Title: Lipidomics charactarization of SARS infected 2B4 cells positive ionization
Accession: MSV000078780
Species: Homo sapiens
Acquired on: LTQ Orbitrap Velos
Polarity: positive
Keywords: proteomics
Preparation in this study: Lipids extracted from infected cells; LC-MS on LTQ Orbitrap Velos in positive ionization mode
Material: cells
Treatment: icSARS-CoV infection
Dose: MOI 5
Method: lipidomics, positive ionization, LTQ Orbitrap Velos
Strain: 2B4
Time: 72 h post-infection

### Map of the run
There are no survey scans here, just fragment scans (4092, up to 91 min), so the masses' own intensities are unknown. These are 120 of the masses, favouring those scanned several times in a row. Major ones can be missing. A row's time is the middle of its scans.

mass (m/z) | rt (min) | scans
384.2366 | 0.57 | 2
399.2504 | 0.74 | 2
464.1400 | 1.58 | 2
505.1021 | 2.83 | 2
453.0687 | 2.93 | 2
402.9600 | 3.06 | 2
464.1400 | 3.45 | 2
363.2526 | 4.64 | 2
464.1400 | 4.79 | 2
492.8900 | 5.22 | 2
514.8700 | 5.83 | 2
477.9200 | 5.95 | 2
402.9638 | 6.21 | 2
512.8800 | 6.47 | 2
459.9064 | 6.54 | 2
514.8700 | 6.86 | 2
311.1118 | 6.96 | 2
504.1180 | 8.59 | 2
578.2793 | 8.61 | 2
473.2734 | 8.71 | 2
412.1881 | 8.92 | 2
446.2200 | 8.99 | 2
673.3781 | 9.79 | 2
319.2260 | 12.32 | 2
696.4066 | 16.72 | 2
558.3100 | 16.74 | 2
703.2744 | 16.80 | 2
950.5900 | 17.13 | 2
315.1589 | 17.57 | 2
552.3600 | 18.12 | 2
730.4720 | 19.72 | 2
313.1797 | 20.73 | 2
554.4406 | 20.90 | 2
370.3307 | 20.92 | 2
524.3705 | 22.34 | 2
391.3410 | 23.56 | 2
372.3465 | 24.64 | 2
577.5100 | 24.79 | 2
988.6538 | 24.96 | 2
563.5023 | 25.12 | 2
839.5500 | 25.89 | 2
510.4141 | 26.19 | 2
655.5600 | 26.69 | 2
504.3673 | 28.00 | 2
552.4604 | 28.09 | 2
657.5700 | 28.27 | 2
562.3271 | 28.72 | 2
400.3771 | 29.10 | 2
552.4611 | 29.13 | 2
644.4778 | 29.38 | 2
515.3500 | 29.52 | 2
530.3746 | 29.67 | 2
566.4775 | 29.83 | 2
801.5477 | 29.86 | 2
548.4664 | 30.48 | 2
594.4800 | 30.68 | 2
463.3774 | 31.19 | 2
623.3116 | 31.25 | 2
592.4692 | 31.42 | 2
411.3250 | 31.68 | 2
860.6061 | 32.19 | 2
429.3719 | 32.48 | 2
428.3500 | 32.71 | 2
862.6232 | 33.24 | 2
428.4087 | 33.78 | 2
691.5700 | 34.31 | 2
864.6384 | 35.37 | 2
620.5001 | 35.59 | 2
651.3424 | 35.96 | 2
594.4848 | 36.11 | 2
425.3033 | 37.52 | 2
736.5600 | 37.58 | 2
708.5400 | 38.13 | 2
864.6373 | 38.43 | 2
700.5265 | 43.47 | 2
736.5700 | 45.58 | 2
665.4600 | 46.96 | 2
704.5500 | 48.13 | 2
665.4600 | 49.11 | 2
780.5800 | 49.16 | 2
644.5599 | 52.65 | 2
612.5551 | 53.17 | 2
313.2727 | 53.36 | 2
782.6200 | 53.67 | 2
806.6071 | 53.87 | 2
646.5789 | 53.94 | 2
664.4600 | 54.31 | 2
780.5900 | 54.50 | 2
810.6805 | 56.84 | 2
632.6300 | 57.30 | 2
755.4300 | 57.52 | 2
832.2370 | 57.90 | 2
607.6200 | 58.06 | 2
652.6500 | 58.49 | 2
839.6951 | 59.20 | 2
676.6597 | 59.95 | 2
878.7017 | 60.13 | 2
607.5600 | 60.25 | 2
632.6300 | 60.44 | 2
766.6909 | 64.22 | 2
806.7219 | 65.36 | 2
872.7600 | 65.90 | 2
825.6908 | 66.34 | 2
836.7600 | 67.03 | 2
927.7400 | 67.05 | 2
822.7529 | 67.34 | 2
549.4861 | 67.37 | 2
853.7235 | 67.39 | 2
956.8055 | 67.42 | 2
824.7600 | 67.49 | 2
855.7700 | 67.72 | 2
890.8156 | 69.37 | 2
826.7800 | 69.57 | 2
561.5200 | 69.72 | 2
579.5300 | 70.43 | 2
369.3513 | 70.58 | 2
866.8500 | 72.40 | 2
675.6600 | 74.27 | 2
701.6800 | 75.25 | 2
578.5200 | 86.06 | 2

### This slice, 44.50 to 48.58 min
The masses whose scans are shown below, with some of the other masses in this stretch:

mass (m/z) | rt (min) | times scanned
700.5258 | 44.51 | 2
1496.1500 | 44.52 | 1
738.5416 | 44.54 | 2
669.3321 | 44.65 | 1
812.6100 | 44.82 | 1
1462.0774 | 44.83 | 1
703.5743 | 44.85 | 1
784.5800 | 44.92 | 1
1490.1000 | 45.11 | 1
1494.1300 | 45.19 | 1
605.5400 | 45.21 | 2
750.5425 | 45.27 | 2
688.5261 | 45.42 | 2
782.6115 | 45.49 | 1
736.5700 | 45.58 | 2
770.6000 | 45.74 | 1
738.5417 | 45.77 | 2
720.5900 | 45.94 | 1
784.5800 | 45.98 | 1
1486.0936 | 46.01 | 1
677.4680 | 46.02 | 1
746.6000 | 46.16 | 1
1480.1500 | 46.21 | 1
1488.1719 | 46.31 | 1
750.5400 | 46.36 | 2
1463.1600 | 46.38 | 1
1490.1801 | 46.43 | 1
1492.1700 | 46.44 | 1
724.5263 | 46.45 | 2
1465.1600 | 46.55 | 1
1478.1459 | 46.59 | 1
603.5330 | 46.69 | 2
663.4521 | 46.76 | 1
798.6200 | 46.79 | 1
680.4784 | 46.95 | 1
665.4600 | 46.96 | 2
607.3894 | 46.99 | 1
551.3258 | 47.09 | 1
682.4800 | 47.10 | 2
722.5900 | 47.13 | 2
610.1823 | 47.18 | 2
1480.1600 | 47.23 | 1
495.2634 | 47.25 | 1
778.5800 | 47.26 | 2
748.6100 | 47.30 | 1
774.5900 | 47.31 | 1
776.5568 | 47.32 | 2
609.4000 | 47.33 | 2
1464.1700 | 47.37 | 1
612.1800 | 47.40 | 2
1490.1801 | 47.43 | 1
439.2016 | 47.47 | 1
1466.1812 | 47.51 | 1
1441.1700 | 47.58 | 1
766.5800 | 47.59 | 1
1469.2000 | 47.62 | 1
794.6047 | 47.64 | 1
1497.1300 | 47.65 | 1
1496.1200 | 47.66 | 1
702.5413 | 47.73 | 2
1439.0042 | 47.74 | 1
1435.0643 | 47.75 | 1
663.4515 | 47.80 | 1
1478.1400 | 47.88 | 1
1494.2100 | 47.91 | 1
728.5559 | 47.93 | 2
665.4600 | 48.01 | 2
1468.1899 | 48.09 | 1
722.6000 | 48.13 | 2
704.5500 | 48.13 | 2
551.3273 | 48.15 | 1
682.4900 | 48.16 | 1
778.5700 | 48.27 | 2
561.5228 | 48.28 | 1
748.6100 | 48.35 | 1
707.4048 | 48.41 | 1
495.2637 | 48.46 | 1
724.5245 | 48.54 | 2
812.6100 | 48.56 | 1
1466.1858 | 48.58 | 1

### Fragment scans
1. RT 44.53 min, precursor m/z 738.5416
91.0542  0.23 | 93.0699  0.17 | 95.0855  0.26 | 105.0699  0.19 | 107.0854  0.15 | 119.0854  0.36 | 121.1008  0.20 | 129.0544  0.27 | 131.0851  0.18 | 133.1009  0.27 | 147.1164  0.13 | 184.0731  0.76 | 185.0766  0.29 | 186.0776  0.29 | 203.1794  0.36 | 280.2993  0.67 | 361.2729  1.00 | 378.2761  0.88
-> Lipid: PC O-34:5 (C42H76NO7P, [M+H]+).
Assigned peaks:
- m/z 91.0542 C7H7+
- m/z 93.0699 C7H9+
- m/z 95.0855 C7H11+
- m/z 105.0699 C8H9+
- m/z 107.0854 C8H11+
- m/z 119.0854 C9H11+
- m/z 121.1008 C9H13+
- m/z 129.0544 C6H9O3+
- m/z 131.0851 C10H11+
- m/z 133.1009 C10H13+
- m/z 147.1164 C11H15+
- m/z 184.0731 C5H15NO4P+
- m/z 203.1794 C15H23+
- m/z 280.2993 C19H38N+
- m/z 361.2729 C23H37O3+
- m/z 378.2761 C19H41NO4P+

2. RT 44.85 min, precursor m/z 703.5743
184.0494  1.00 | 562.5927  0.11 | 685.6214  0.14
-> A weak lead: PE-Cer 37:1;O2, C39H79N2O6P, [M+H]+. (p = 0.66).
Assigned peaks:
- m/z 562.5927 C38H76NO+

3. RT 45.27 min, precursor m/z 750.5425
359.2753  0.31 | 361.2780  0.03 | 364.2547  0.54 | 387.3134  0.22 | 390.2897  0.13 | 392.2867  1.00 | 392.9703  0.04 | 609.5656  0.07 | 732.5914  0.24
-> Composition C43H77NO7P+; not identified further. A better scan would help confirm this.

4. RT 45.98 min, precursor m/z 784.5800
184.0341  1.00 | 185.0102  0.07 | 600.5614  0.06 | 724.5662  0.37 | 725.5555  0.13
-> Best ion formula, uncertain: C44H83NO8P+.

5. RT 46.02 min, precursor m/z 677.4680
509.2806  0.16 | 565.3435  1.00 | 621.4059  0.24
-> Best ion formula, uncertain: C43H66O4P+. (p = 0.52).
Assigned peaks:
- m/z 509.2806 C31H42O4P+
- m/z 565.3435 C35H50O4P+
- m/z 621.4059 C39H58O4P+ (loss of C4H8)

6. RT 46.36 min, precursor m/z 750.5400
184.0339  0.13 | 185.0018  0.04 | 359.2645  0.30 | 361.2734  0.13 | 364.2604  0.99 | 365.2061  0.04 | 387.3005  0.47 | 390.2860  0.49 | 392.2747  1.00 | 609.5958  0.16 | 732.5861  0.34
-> Best ion formula, uncertain: C43H77NO7P+. A better scan would help confirm this.

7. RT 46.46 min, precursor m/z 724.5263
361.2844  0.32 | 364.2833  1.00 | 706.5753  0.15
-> Composition C41H75NO7P+; not identified further. (p = 0.98). Likely class: Glycerophospholipids. A better scan would help confirm this.
Assigned peaks:
- m/z 364.2833 C22H38NO3+

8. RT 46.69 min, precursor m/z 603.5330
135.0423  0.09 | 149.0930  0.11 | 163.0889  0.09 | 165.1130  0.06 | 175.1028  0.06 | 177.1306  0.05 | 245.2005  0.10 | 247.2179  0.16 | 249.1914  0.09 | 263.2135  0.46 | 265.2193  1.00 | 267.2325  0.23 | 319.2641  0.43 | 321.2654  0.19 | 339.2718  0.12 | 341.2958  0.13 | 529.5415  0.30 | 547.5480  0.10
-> Best ion formula, uncertain: C39H71O4+. Much of the strong signal is not assigned to this ion.

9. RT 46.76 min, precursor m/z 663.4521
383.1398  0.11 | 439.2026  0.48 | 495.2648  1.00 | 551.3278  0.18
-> Likely Tris(2,4-di-tert-butylphenyl)phosphate, CC(C)(C)c1ccc(OP(=O)(Oc2ccc(C(C)(C)C)cc2C(C)(C)C)Oc2ccc(C(C)(C)C)cc2C(C)(C)C)c(C(C)(C)C)c1 or a close isomer (C42H63O4P, [M+H]+). (p = 0.83).
Assigned peaks:
- m/z 383.1398 C22H24O4P+
- m/z 439.2026 C26H32O4P+
- m/z 495.2648 C30H40O4P+
- m/z 551.3278 C34H48O4P+
Ranked candidates for C42H63O4P [M+H]+:
- 0.43 Tris(2,4-di-tert-butylphenyl)phosphate, CC(C)(C)c1ccc(OP(=O)(Oc2ccc(C(C)(C)C)cc2C(C)(C)C)Oc2ccc(C(C)(C)C)cc2C(C)(C)C)c(C(C)(C)C)c1
- 0.03 tris(3,5-ditert-butylphenyl) phosphate, CC(C)(C)c1cc(OP(=O)(Oc2cc(C(C)(C)C)cc(C(C)(C)C)c2)Oc2cc(C(C)(C)C)cc(C(C)(C)C)c2)cc(C(C)(C)C)c1
- 0.54 not listed

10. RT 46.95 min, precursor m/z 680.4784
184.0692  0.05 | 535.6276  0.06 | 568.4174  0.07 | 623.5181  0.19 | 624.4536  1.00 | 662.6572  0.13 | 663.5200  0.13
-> Best ion formula, uncertain: C42H67NO4P+. This ion alone may not settle the call. (p = 0.80).
Assigned peaks:
- m/z 624.4536 C39H63NO3P+ (loss of C3H4O)

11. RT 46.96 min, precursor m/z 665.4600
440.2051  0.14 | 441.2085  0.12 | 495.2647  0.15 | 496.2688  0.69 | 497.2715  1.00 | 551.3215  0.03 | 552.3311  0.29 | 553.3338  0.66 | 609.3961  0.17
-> Best ion formula, uncertain: C42H64O4P+. What was isolated is the M+2 isotope of that ion.

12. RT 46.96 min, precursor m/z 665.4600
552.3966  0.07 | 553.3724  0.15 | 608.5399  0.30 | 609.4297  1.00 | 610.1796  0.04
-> Best ion formula, uncertain: C42H64O4P+. What was isolated is the M+2 isotope of that ion.

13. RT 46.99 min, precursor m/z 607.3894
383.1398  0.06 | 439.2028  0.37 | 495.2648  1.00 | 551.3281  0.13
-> C38H56O4P+; most likely C38H55O4P as [M+H]+. No structure assigned. (p = 0.88). Likely class: Organic phosphoric acids and derivatives.
Assigned peaks:
- m/z 383.1398 C22H24O4P+
- m/z 439.2028 C26H32O4P+
- m/z 495.2648 C30H40O4P+
- m/z 551.3281 C34H48O4P+ (loss of C4H8)
Ranked candidates for C38H55O4P [M+H]+:
- 0.16 CC(C)(C)c1ccc(OP(=O)(Oc2ccc(C(C)(C)C)cc2C(C)(C)C)Oc2ccc(C(C)(C)C)cc2C(C)(C)C)cc1 (in silico)
- 0.04 (2-tert-butylphenyl) bis(2,4-ditert-butylphenyl) phosphate, CC(C)(C)c1ccc(OP(=O)(Oc2ccccc2C(C)(C)C)Oc2ccc(C(C)(C)C)cc2C(C)(C)C)c(C(C)(C)C)c1
- 0.80 not listed

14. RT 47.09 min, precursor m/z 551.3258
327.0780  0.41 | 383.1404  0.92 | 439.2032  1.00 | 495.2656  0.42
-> [M+H]+ of C34H47O4P; a weak lead is bis(2,4-ditert-butylphenyl) phenyl phosphate, CC(C)(C)c1ccc(OP(=O)(Oc2ccccc2)Oc2ccc(C(C)(C)C)cc2C(C)(C)C)c(C(C)(C)C)c1 or something close to it. (p = 0.52).
Assigned peaks:
- m/z 327.0780 C18H16O4P+
- m/z 383.1404 C22H24O4P+
- m/z 439.2032 C26H32O4P+
- m/z 495.2656 C30H40O4P+ (loss of C4H8)
Ranked candidates for C34H47O4P [M+H]+:
- 0.34 bis(2,4-ditert-butylphenyl) phenyl phosphate, CC(C)(C)c1ccc(OP(=O)(Oc2ccccc2)Oc2ccc(C(C)(C)C)cc2C(C)(C)C)c(C(C)(C)C)c1
- 0.66 not listed

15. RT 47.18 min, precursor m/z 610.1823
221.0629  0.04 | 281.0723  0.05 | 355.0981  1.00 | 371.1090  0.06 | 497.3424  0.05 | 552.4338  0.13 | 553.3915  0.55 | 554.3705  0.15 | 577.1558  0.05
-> Reads as siloxane background ion. A better scan would help confirm this. (p = 0.93)

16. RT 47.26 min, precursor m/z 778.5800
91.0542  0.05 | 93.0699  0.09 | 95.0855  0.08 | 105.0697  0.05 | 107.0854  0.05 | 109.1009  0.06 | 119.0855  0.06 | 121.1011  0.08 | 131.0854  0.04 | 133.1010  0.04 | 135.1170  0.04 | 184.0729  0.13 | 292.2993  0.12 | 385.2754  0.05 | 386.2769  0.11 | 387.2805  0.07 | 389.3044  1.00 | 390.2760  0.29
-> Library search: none. No confident formula. By mass alone: 121.1011 C9H13+, 119.0855 C9H11+, 109.1009 C8H13+, 107.0854 C8H11+, 105.0697 C8H9+, 95.0855 C7H11+, 93.0699 C7H9+.

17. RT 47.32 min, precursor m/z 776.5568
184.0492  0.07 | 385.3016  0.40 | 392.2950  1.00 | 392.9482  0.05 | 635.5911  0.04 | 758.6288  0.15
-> Best ion formula, uncertain: C45H79NO7P+. (p = 0.81).
Assigned peaks:
- m/z 392.2950 C27H38NO+

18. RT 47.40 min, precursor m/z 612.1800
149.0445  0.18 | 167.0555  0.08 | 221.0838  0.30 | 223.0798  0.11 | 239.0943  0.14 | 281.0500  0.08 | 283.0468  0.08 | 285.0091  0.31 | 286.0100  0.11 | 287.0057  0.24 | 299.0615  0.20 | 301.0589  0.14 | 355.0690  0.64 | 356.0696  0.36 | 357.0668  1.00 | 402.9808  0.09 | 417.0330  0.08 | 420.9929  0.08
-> Reads as siloxane background ion. A better scan would help confirm this. (p = 0.93)

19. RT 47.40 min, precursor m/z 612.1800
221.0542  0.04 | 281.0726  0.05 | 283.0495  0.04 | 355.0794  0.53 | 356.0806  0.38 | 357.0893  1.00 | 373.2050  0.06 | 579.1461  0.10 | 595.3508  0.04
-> Reads as siloxane background ion. A better scan would help confirm this. (p = 0.92)

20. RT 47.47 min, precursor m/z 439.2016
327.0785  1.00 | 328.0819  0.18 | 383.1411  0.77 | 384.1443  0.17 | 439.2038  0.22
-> C26H32O4P+; most likely C26H31O4P as [M+H]+. No structure assigned. (p = 0.78).
Assigned peaks:
- m/z 327.0785 C18H16O4P+
- m/z 383.1411 C22H24O4P+ (loss of C4H8)
- m/z 439.2038 C26H32O4P+ (precursor)

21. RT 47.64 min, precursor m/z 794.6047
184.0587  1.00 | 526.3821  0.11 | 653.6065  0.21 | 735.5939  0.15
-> Best ion formula, uncertain: C46H85NO7P+.

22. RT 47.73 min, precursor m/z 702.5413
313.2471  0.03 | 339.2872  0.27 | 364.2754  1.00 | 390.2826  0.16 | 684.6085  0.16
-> Best ion formula, uncertain: C39H77NO7P+. A better scan would help confirm this. (p = 0.72)

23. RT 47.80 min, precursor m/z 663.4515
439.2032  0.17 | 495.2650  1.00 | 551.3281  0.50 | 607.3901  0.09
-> Likely Tris(2,4-di-tert-butylphenyl)phosphate, CC(C)(C)c1ccc(OP(=O)(Oc2ccc(C(C)(C)C)cc2C(C)(C)C)Oc2ccc(C(C)(C)C)cc2C(C)(C)C)c(C(C)(C)C)c1 or a close isomer (C42H63O4P, [M+H]+). (p = 0.75).
Assigned peaks:
- m/z 439.2032 C26H32O4P+
- m/z 495.2650 C30H40O4P+
- m/z 551.3281 C34H48O4P+
- m/z 607.3901 C38H56O4P+ (loss of C4H8)
Ranked candidates for C42H63O4P [M+H]+:
- 0.40 Tris(2,4-di-tert-butylphenyl)phosphate, CC(C)(C)c1ccc(OP(=O)(Oc2ccc(C(C)(C)C)cc2C(C)(C)C)Oc2ccc(C(C)(C)C)cc2C(C)(C)C)c(C(C)(C)C)c1
- 0.04 tris(3,5-ditert-butylphenyl) phosphate, CC(C)(C)c1cc(OP(=O)(Oc2cc(C(C)(C)C)cc(C(C)(C)C)c2)Oc2cc(C(C)(C)C)cc(C(C)(C)C)c2)cc(C(C)(C)C)c1
- 0.56 not listed

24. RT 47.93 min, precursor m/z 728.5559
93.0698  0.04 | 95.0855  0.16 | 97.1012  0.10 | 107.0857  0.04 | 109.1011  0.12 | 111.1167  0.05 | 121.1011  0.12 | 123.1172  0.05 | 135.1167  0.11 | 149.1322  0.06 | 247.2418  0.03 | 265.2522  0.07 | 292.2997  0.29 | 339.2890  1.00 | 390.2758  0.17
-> Best ion formula, uncertain: C41H79NO7P+. A better scan would help confirm this. (p = 0.81).
Assigned peaks:
- m/z 93.0698 C7H9+
- m/z 95.0855 C7H11+
- m/z 97.1012 C7H13+
- m/z 109.1011 C8H13+
- m/z 111.1167 C8H15+
- m/z 121.1011 C9H13+
- m/z 123.1172 C9H15+
- m/z 135.1167 C10H15+
- m/z 149.1322 C11H17+
- m/z 265.2522 C18H33O+
- m/z 292.2997 C20H38N+
- m/z 339.2890 C21H39O3+
- m/z 390.2758 C20H41NO4P+

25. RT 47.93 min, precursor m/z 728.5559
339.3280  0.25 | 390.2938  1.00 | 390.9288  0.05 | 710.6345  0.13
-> Best ion formula, uncertain: C41H79NO7P+. A better scan would help confirm this.

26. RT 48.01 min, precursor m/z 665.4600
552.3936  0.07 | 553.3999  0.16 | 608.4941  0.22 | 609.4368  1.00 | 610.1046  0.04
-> Best ion formula, uncertain: C42H64O4P+. What was isolated is the M+2 isotope of that ion.

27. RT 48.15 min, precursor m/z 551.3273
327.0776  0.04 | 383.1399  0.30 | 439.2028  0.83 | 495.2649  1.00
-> C34H48O4P+; most likely C34H47O4P as [M+H]+. No structure assigned. (p = 0.75).
Assigned peaks:
- m/z 383.1399 C22H24O4P+
- m/z 439.2028 C26H32O4P+
- m/z 495.2649 C30H40O4P+ (loss of C4H8)
Ranked candidates for C34H47O4P [M+H]+:
- 0.14 bis(2,4-ditert-butylphenyl) phenyl phosphate, CC(C)(C)c1ccc(OP(=O)(Oc2ccccc2)Oc2ccc(C(C)(C)C)cc2C(C)(C)C)c(C(C)(C)C)c1
- 0.03 CC(C)(C)c1ccc(OP(=O)(Oc2ccc(C(C)(C)C)cc2)Oc2ccc(C(C)(C)C)cc2C(C)(C)C)cc1 (in silico)
- 0.83 not listed

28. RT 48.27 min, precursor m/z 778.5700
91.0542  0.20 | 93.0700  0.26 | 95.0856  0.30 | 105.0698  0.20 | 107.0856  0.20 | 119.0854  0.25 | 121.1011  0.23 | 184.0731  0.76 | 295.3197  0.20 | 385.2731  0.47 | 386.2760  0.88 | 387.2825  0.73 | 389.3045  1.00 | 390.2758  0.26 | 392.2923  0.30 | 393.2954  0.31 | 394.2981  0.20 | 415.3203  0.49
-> Best ion formula, uncertain: C45H81NO7P+. (p = 0.59).
Assigned peaks:
- m/z 91.0542 C7H7+
- m/z 93.0700 C7H9+
- m/z 95.0856 C7H11+
- m/z 105.0698 C8H9+
- m/z 107.0856 C8H11+
- m/z 119.0854 C9H11+
- m/z 121.1011 C9H13+
- m/z 184.0731 C5H15NO4P+
- m/z 385.2731 C25H37O3+
- m/z 389.3045 C25H41O3+
- m/z 390.2758 C20H41NO4P+
- m/z 392.2923 C20H43NO4P+
- m/z 415.3203 C27H43O3+

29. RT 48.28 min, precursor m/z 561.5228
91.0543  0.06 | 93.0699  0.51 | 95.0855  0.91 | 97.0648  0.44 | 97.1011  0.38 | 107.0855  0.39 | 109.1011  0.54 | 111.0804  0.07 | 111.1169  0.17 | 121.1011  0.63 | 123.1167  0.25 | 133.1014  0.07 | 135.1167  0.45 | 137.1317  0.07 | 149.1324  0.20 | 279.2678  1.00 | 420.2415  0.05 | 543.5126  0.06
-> Best ion formula, uncertain: C37H69O3+. (p = 0.87).
Assigned peaks:
- m/z 91.0543 C7H7+
- m/z 93.0699 C7H9+
- m/z 95.0855 C7H11+
- m/z 97.0648 C6H9O+
- m/z 97.1011 C7H13+
- m/z 107.0855 C8H11+
- m/z 109.1011 C8H13+
- m/z 111.0804 C7H11O+
- m/z 111.1169 C8H15+
- m/z 121.1011 C9H13+
- m/z 123.1167 C9H15+
- m/z 133.1014 C10H13+
- m/z 135.1167 C10H15+
- m/z 137.1317 C10H17+
- m/z 149.1324 C11H17+
- m/z 279.2678 C19H35O+
- m/z 543.5126 C37H67O2+ (loss of H2O)

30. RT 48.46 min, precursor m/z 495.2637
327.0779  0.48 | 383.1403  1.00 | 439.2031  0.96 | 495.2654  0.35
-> [M+H]+ of C30H39O4P; a weak lead is tris(4-tert-butylphenyl) phosphate, CC(C)(C)c1ccc(OP(=O)(Oc2ccc(C(C)(C)C)cc2)Oc2ccc(C(C)(C)C)cc2)cc1 or something close to it. (p = 0.51).
Assigned peaks:
- m/z 327.0779 C18H16O4P+
- m/z 383.1403 C22H24O4P+
- m/z 439.2031 C26H32O4P+ (loss of C4H8)
- m/z 495.2654 C30H40O4P+ (precursor)
Ranked candidates for C30H39O4P [M+H]+:
- 0.33 tris(4-tert-butylphenyl) phosphate, CC(C)(C)c1ccc(OP(=O)(Oc2ccc(C(C)(C)C)cc2)Oc2ccc(C(C)(C)C)cc2)cc1
- 0.09 Tris(tert-butylphenyl) phosphate, CC(C)(C)c1ccccc1OP(=O)(Oc1ccccc1C(C)(C)C)Oc1ccccc1C(C)(C)C
- 0.06 tris[4-(2-methylpropyl)phenyl] phosphate, CC(C)Cc1ccc(OP(=O)(Oc2ccc(CC(C)C)cc2)Oc2ccc(CC(C)C)cc2)cc1
- 0.52 not listed

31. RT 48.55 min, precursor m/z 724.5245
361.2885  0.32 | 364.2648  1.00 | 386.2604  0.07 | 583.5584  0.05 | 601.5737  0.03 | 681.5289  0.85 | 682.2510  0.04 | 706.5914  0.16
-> Best ion formula, uncertain: C41H75NO7P+. A better scan would help confirm this.

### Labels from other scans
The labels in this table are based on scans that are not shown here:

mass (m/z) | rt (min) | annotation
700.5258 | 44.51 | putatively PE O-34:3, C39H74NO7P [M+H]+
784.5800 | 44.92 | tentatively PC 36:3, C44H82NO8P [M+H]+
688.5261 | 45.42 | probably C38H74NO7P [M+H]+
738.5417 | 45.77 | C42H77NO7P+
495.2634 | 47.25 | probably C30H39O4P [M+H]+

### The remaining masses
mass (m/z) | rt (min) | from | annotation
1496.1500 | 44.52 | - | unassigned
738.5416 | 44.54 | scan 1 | PC O-34:5, C42H76NO7P [M+H]+
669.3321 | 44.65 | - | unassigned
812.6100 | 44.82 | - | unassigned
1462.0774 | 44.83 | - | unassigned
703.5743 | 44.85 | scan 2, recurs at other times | tentatively PE-Cer 37:1;O2, C39H79N2O6P [M+H]+ (perhaps background, or a peak's tail)
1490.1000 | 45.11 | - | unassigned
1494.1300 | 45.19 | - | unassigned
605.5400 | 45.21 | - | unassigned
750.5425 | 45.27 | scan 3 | probably C43H77NO7P+
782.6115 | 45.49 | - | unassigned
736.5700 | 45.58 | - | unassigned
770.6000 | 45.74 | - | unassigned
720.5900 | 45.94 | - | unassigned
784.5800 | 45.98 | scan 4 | tentatively C44H83NO8P+
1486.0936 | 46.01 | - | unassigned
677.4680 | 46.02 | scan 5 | tentatively C43H66O4P+
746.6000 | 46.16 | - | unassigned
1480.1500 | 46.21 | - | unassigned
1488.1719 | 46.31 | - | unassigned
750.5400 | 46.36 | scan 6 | tentatively C43H77NO7P+
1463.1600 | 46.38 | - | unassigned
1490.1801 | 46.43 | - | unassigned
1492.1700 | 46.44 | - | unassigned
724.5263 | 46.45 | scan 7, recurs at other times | probably C41H75NO7P+ (perhaps background, or a peak's tail)
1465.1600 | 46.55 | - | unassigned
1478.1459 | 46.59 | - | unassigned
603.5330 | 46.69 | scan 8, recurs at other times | tentatively C39H71O4+ (the spectrum may be mixed) (perhaps background, or a peak's tail)
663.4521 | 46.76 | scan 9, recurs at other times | likely Tris(2,4-di-tert-butylphenyl)phosphate or an isomer, C42H63O4P [M+H]+, usually a lab contaminant (perhaps background, or a peak's tail)
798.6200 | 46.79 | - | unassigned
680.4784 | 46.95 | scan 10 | tentatively C42H67NO4P+
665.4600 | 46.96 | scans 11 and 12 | perhaps an isotope peak of C42H64O4P+
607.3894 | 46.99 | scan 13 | probably C38H55O4P [M+H]+
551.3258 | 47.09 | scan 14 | tentatively bis(2,4-ditert-butylphenyl) phenyl phosphate or an isomer, C34H47O4P [M+H]+, usually a lab contaminant
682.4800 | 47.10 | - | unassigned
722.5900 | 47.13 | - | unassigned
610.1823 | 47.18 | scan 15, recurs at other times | probably a siloxane background ion (perhaps background, or a peak's tail)
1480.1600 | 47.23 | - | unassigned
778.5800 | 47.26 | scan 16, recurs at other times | unassigned (perhaps background, or a peak's tail)
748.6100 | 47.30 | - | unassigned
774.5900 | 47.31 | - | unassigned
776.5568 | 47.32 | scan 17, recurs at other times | tentatively C45H79NO7P+ (perhaps background, or a peak's tail)
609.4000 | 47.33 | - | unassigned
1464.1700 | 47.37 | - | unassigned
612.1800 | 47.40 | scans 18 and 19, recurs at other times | probably a siloxane background ion (perhaps background, or a peak's tail)
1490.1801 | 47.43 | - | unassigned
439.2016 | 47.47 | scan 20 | probably C26H31O4P [M+H]+
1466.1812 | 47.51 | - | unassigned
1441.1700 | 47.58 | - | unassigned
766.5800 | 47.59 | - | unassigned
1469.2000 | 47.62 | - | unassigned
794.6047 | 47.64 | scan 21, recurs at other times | tentatively C46H85NO7P+ (perhaps background, or a peak's tail)
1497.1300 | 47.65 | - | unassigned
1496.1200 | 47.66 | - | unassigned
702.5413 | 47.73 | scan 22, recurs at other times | tentatively C39H77NO7P+ (perhaps background, or a peak's tail)
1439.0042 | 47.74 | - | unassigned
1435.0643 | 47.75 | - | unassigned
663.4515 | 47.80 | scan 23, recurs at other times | likely Tris(2,4-di-tert-butylphenyl)phosphate or an isomer, C42H63O4P [M+H]+, usually a lab contaminant (perhaps background, or a peak's tail)
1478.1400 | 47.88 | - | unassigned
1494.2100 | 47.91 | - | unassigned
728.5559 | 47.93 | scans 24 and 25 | tentatively C41H79NO7P+
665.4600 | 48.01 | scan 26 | perhaps an isotope peak of C42H64O4P+
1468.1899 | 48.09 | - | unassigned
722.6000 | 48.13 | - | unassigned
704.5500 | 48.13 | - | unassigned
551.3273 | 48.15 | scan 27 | probably C34H47O4P [M+H]+
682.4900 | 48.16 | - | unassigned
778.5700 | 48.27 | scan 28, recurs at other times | tentatively C45H81NO7P+ (perhaps background, or a peak's tail)
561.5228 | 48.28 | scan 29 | tentatively C37H69O3+
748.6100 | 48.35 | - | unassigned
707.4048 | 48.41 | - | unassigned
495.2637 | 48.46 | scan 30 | tentatively tris(4-tert-butylphenyl) phosphate or an isomer, C30H39O4P [M+H]+, usually a lab contaminant
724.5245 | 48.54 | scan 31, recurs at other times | tentatively C41H75NO7P+ (perhaps background, or a peak's tail)
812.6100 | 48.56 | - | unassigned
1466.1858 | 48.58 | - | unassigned